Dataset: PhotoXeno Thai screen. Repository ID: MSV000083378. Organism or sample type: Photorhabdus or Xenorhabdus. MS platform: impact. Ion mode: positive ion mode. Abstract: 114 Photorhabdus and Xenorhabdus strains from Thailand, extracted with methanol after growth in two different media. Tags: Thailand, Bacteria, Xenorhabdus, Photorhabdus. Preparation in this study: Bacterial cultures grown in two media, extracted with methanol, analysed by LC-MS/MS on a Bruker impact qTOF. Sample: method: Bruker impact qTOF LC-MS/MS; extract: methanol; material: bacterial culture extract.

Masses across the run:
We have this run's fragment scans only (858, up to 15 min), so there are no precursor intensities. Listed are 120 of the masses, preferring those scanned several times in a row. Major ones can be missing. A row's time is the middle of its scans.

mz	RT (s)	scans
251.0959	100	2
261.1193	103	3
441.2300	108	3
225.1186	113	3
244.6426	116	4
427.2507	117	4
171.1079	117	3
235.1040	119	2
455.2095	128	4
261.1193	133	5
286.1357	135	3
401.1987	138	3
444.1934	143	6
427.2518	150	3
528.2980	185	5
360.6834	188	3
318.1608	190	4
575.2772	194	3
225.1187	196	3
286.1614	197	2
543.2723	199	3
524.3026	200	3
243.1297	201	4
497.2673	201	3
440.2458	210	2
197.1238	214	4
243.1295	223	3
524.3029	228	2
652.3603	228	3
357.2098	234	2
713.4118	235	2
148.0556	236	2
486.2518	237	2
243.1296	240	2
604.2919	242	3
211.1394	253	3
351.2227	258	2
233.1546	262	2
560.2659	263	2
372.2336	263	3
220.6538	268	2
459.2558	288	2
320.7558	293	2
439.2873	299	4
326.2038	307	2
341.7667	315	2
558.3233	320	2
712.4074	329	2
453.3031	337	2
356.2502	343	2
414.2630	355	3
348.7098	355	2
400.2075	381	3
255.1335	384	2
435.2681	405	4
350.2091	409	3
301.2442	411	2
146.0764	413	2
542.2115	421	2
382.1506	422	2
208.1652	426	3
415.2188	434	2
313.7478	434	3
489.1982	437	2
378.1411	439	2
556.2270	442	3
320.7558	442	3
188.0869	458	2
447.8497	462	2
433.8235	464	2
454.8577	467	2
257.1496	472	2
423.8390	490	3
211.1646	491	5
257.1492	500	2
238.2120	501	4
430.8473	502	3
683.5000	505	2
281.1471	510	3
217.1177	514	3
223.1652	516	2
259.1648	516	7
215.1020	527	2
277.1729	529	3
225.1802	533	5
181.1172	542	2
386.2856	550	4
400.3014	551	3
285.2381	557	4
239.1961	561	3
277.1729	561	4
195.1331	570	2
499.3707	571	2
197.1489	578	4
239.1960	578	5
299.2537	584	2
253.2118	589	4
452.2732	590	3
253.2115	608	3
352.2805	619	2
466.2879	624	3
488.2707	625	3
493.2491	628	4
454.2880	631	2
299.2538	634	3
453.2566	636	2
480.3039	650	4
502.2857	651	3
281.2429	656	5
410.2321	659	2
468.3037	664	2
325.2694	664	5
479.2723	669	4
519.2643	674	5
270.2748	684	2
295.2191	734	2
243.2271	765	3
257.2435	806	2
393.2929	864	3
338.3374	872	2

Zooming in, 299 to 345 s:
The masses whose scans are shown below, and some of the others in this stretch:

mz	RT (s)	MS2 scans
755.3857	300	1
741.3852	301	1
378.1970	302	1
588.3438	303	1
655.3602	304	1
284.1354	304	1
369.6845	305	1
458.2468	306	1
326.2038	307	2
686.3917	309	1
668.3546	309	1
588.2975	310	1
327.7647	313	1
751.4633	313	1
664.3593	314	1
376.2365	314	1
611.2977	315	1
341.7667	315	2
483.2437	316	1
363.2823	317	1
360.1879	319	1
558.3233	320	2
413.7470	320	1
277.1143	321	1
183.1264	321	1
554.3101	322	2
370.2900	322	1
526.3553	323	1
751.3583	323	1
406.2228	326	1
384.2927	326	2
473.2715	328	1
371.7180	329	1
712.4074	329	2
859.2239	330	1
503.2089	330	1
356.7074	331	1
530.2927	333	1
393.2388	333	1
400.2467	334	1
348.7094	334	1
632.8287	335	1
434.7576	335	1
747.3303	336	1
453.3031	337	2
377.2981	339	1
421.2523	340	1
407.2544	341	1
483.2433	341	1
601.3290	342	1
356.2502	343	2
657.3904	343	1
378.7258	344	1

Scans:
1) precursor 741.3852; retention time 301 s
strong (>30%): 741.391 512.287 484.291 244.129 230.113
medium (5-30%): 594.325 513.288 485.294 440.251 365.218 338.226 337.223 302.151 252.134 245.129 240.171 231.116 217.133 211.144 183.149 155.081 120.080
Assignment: [M+H]+ of C36H52N8O9; a weak lead is CCC(C)C(NC(=O)C1CCCN1C(=O)CNC(=O)C1CCCN1C(=O)C(N)Cc1ccccc1)C(=O)N1CCCC1C(=O)NC(CC(N)=O)C(=O)O or something close to it.
Fragment ions: 741.391 precursor | 217.133 C13H17N2O+ | 211.144 C11H19N2O2+ | 183.149 C10H19N2O+ | 155.081 C7H11N2O2+ | 120.080 C8H10N+
Ranked candidates for C36H52N8O9 [M+H]+: 15% CCC(C)C(NC(=O)C1CCCN1C(=O)CNC(=O)C1CCCN1C(=O)C(N)Cc1ccccc1)C(=O)N1CCCC1C(=O)NC(CC(N)=O)C(=O)O | 85% not listed

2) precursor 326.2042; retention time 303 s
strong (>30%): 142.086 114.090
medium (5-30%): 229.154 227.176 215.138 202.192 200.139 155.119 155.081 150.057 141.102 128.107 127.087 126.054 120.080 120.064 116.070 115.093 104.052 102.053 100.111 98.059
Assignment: Likely formula C16H27N3O4 ([M+H]+, ion C16H28N3O4+). A better scan would help confirm this.
Fragment ions: 229.154 C11H21N2O3+ (C5H7NO lost) | 227.176 C12H23N2O2+ (C4H5NO2 lost) | 215.138 C10H19N2O3+ | 200.139 C9H18N3O2+ | 155.119 C8H15N2O+ | 155.081 C7H11N2O2+ | 142.086 C7H12NO2+ | 141.102 C7H13N2O+ | 128.107 C7H14NO+ | 127.087 C6H11N2O+ | 126.054 C6H8NO2+ | 120.080 C8H10N+ | 120.064 C4H10NO3+ | 116.070 C5H10NO2+ | 114.090 C6H12NO+ | 102.053 C4H8NO2+ | 100.111 C6H14N+ | 98.059 C5H8NO+

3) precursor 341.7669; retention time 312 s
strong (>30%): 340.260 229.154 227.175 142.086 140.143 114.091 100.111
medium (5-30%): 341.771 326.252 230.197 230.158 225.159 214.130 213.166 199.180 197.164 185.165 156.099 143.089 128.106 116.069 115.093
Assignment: Low-mass fragments fit 140.143 C9H18N+, 116.069 C5H10NO2+, 100.111 C6H14N+.

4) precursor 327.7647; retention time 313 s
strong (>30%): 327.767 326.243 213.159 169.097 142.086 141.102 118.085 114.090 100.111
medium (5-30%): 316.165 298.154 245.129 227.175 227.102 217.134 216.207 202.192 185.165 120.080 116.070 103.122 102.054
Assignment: Low-mass fragments fit 118.085 C5H12NO2+, 116.070 C5H10NO2+, 103.122 C5H15N2+, 102.054 C4H8NO2+, 100.111 C6H14N+.

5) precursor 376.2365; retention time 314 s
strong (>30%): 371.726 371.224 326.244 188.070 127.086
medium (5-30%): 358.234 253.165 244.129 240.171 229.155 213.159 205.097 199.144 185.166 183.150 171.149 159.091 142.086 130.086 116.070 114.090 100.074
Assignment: Low-mass fragments fit 116.070 C5H10NO2+.

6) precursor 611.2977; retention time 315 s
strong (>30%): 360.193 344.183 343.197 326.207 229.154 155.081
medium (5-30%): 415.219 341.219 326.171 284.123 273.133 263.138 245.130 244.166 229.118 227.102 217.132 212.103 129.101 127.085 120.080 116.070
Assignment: Low-mass fragments fit 116.070 C5H10NO2+.

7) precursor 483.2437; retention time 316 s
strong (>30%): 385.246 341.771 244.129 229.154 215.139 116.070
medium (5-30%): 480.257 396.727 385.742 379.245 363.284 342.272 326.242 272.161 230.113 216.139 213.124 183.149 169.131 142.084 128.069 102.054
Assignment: Low-mass fragments fit 116.070 C5H10NO2+, 102.054 C4H8NO2+.

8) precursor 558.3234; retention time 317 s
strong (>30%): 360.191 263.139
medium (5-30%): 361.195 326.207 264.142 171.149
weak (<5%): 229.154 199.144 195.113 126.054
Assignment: Likely CC(C)C(N)C(=O)NC(C(=O)N1CCCC1C(=O)N1CCCC1C(=O)NC(Cc1ccccc1)C(=O)O)C(C)C or a close isomer (C29H43N5O6, [M+H]+). Likely class: Polypeptides.
Fragment ions: 360.191 C19H26N3O4+ | 199.144 C10H19N2O2+ | 171.149 C9H19N2O+ | 126.054 C6H8NO2+

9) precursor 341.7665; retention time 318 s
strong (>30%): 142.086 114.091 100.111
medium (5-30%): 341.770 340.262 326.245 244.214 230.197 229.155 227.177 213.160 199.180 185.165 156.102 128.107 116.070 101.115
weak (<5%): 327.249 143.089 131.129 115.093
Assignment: Low-mass fragments fit 116.070 C5H10NO2+, 100.111 C6H14N+.

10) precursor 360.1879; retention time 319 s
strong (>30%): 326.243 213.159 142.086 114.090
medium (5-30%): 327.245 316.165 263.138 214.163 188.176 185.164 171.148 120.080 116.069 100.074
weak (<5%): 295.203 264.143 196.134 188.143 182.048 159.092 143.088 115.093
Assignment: Ion formula probably C19H26N3O4+. This spectrum alone may not be enough to confirm it.
Fragment ions: 316.165 C17H22N3O3+ (C2H4O lost) | 263.138 C14H19N2O3+ (C5H7NO lost) | 213.159 C11H21N2O2+ | 188.143 C13H18N+ | 185.164 C10H21N2O+ | 171.148 C9H19N2O+ | 159.092 C10H11N2+ | 142.086 C7H12NO2+ | 120.080 C8H10N+ | 116.069 C5H10NO2+ | 114.090 C6H12NO+ | 100.074 C5H10NO+
Ranked candidates for C19H25N3O4 [M+H]+: 21% Pro-Phe-Pro, O=C(NC(Cc1ccccc1)C(=O)N1CCCC1C(=O)O)C1CCCN1 | 9% Phe-Pro-Pro, NC(Cc1ccccc1)C(=O)N1CCCC1C(=O)N1CCCC1C(=O)O | 70% not listed

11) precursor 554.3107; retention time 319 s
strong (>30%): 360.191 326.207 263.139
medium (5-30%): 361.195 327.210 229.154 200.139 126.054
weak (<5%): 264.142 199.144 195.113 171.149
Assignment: Ion formula probably C26H44N5O8+. A better scan would help confirm this.
Fragment ions: 229.154 C11H21N2O3+ | 200.139 C9H18N3O2+ | 195.113 C10H15N2O2+ | 171.149 C9H19N2O+ | 126.054 C6H8NO2+

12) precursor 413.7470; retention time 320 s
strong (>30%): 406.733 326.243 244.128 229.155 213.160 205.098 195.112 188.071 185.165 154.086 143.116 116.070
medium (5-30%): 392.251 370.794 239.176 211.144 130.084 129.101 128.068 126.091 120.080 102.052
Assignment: Low-mass fragments fit 116.070 C5H10NO2+.

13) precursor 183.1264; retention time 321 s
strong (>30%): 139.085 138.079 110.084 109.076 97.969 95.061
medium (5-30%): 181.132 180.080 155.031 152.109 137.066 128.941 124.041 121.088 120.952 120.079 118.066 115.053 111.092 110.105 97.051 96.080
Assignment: Low-mass fragments fit 111.092 C6H11N2+, 109.076 C6H9N2+, 95.061 C5H7N2+.

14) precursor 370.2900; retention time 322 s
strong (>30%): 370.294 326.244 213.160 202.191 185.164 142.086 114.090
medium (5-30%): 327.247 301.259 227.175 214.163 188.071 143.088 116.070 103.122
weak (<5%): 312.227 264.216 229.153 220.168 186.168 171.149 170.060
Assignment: Ion formula probably C21H40NO4+.
Fragment ions: 370.294 precursor | 264.216 C13H30NO4+ | 142.086 C7H12NO2+ | 116.070 C5H10NO2+ | 114.090 C6H12NO+

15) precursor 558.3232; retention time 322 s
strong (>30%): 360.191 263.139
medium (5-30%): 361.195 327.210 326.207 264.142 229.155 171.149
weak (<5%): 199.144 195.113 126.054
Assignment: Likely CC(C)C(N)C(=O)NC(C(=O)N1CCCC1C(=O)N1CCCC1C(=O)NC(Cc1ccccc1)C(=O)O)C(C)C or a close isomer (C29H43N5O6, [M+H]+). Likely class: Polypeptides.
Fragment ions: 360.191 C19H26N3O4+ | 229.155 C11H21N2O3+ | 171.149 C9H19N2O+ | 126.054 C6H8NO2+

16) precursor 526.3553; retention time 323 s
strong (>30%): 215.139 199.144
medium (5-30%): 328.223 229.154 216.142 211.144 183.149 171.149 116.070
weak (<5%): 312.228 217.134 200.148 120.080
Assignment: Ion formula probably C26H48N5O6+.
Fragment ions: 328.223 C16H30N3O4+ | 312.228 C16H30N3O3+ | 229.154 C11H21N2O3+ | 215.139 C10H19N2O3+ | 211.144 C11H19N2O2+ | 199.144 C10H19N2O2+ | 183.149 C10H19N2O+ | 171.149 C9H19N2O+ | 116.070 C5H10NO2+

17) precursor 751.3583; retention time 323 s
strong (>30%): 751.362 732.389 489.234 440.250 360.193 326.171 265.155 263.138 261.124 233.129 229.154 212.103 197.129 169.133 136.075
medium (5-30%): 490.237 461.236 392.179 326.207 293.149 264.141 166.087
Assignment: [M+H]+ of C38H50N6O10; a weak lead is CC(C)C(NC(=O)C1CCCN1C(=O)C(N)Cc1ccc(O)cc1)C(=O)NC(CCC(=O)O)C(=O)N1CCCC1C(=O)NC(Cc1ccccc1)C(=O)O or something close to it. Likely class: Carboxylic acids and derivatives. A better scan would help confirm this.
Fragment ions: 751.362 precursor | 229.154 C11H21N2O3+ | 197.129 C10H17N2O2+ | 169.133 C9H17N2O+ | 166.087 C9H12NO2+ | 136.075 C8H10NO+

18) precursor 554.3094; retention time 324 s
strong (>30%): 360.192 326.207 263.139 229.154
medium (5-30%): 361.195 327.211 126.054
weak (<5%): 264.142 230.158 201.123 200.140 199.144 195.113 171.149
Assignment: Ion formula probably C26H44N5O8+. A better scan would help confirm this.
Fragment ions: 229.154 C11H21N2O3+ | 195.113 C10H15N2O2+ | 171.149 C9H19N2O+ | 126.054 C6H8NO2+

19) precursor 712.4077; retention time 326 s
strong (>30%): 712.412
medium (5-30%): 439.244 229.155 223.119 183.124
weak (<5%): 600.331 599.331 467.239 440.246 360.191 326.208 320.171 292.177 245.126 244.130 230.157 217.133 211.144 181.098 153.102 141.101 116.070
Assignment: Low-mass fragments fit 116.070 C5H10NO2+.

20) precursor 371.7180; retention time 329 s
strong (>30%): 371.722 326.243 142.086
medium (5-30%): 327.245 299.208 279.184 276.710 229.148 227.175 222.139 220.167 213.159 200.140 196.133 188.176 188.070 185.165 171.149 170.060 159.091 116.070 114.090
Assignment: Low-mass fragments fit 116.070 C5H10NO2+.

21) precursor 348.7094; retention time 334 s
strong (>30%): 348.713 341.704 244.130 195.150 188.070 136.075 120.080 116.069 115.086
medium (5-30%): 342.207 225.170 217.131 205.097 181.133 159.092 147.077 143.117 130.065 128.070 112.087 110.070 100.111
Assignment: Low-mass fragments fit 116.069 C5H10NO2+, 115.086 C5H11N2O+, 100.111 C6H14N+.

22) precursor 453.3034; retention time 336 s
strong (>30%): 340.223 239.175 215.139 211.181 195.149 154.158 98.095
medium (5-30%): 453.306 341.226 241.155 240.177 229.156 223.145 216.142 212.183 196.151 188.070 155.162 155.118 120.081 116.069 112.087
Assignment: Likely formula C23H40N4O5 ([M+H]+, ion C23H41N4O5+).
Fragment ions: 453.306 precursor | 239.175 C13H23N2O2+ | 215.139 C10H19N2O3+ | 211.181 C12H23N2O+ | 195.149 C11H19N2O+ | 188.070 C11H10NO2+ | 155.118 C8H15N2O+ | 154.158 C10H20N+ | 120.081 C8H10N+ | 116.069 C5H10NO2+ | 112.087 C5H10N3+ | 98.095 C6H12N+

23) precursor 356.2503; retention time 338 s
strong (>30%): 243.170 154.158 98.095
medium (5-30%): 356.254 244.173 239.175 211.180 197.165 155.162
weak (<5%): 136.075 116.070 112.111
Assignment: Ion formula probably C18H34N3O4+. Likely class: Carboxylic acids and derivatives. A better scan would help confirm this.
Fragment ions: 356.254 precursor | 239.175 C13H23N2O2+ | 211.180 C12H23N2O+ | 197.165 C11H21N2O+ | 154.158 C10H20N+ | 116.070 C5H10NO2+ | 98.095 C6H12N+

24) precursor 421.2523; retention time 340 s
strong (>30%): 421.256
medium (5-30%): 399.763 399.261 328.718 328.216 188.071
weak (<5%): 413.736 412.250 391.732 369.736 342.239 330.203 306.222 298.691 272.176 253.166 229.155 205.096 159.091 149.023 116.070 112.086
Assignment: Low-mass fragments fit 116.070 C5H10NO2+.

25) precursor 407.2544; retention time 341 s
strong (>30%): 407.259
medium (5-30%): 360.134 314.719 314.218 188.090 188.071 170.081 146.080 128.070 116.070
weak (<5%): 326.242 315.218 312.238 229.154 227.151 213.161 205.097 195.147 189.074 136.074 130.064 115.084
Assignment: Low-mass fragments fit 116.070 C5H10NO2+, 115.084 C5H11N2O+.

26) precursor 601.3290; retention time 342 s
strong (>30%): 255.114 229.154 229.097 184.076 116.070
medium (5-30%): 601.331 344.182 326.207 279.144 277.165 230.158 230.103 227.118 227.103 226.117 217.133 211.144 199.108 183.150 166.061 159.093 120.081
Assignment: Low-mass fragments fit 116.070 C5H10NO2+.

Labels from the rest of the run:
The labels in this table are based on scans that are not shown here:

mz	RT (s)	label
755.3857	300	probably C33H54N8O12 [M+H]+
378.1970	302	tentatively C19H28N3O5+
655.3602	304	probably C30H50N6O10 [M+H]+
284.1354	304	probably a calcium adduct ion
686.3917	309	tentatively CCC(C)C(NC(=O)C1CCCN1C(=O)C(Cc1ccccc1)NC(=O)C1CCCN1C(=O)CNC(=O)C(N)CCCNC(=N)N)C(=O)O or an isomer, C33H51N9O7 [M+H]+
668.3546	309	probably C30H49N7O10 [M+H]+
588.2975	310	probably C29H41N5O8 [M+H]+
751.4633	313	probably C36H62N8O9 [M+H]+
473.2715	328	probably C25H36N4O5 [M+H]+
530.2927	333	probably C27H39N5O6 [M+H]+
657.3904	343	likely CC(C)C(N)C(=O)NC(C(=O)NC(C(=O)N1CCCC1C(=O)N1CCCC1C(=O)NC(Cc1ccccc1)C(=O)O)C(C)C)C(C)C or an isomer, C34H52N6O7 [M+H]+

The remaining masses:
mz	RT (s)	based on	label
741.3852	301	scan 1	tentatively CCC(C)C(NC(=O)C1CCCN1C(=O)CNC(=O)C1CCCN1C(=O)C(N)Cc1ccccc1)C(=O)N1CCCC1C(=O)NC(CC(N)=O)C(=O)O or an isomer, C36H52N8O9 [M+H]+
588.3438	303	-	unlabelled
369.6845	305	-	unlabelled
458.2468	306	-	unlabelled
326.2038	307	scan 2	probably C16H27N3O4 [M+H]+
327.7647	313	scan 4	unlabelled
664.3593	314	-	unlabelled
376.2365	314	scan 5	unlabelled
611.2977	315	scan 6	unlabelled
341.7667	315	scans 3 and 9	unlabelled
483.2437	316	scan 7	unlabelled
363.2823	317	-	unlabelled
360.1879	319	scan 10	tentatively C19H26N3O4+
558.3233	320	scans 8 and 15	likely CC(C)C(N)C(=O)NC(C(=O)N1CCCC1C(=O)N1CCCC1C(=O)NC(Cc1ccccc1)C(=O)O)C(C)C or an isomer, C29H43N5O6 [M+H]+
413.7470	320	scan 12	unlabelled
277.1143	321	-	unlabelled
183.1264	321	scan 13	unlabelled
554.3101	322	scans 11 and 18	tentatively C26H44N5O8+
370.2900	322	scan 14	tentatively C21H40NO4+
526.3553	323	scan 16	tentatively C26H48N5O6+
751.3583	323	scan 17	tentatively CC(C)C(NC(=O)C1CCCN1C(=O)C(N)Cc1ccc(O)cc1)C(=O)NC(CCC(=O)O)C(=O)N1CCCC1C(=O)NC(Cc1ccccc1)C(=O)O or an isomer, C38H50N6O10 [M+H]+
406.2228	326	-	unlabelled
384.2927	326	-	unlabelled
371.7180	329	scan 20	unlabelled
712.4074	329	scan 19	unlabelled
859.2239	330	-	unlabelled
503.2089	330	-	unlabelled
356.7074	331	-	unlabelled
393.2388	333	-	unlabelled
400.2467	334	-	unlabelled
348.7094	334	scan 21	unlabelled
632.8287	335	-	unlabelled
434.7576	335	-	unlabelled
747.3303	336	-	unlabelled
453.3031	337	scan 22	probably C23H40N4O5 [M+H]+
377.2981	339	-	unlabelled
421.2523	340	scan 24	unlabelled
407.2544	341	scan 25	unlabelled
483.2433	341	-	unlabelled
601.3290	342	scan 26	unlabelled
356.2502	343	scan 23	tentatively C18H34N3O4+
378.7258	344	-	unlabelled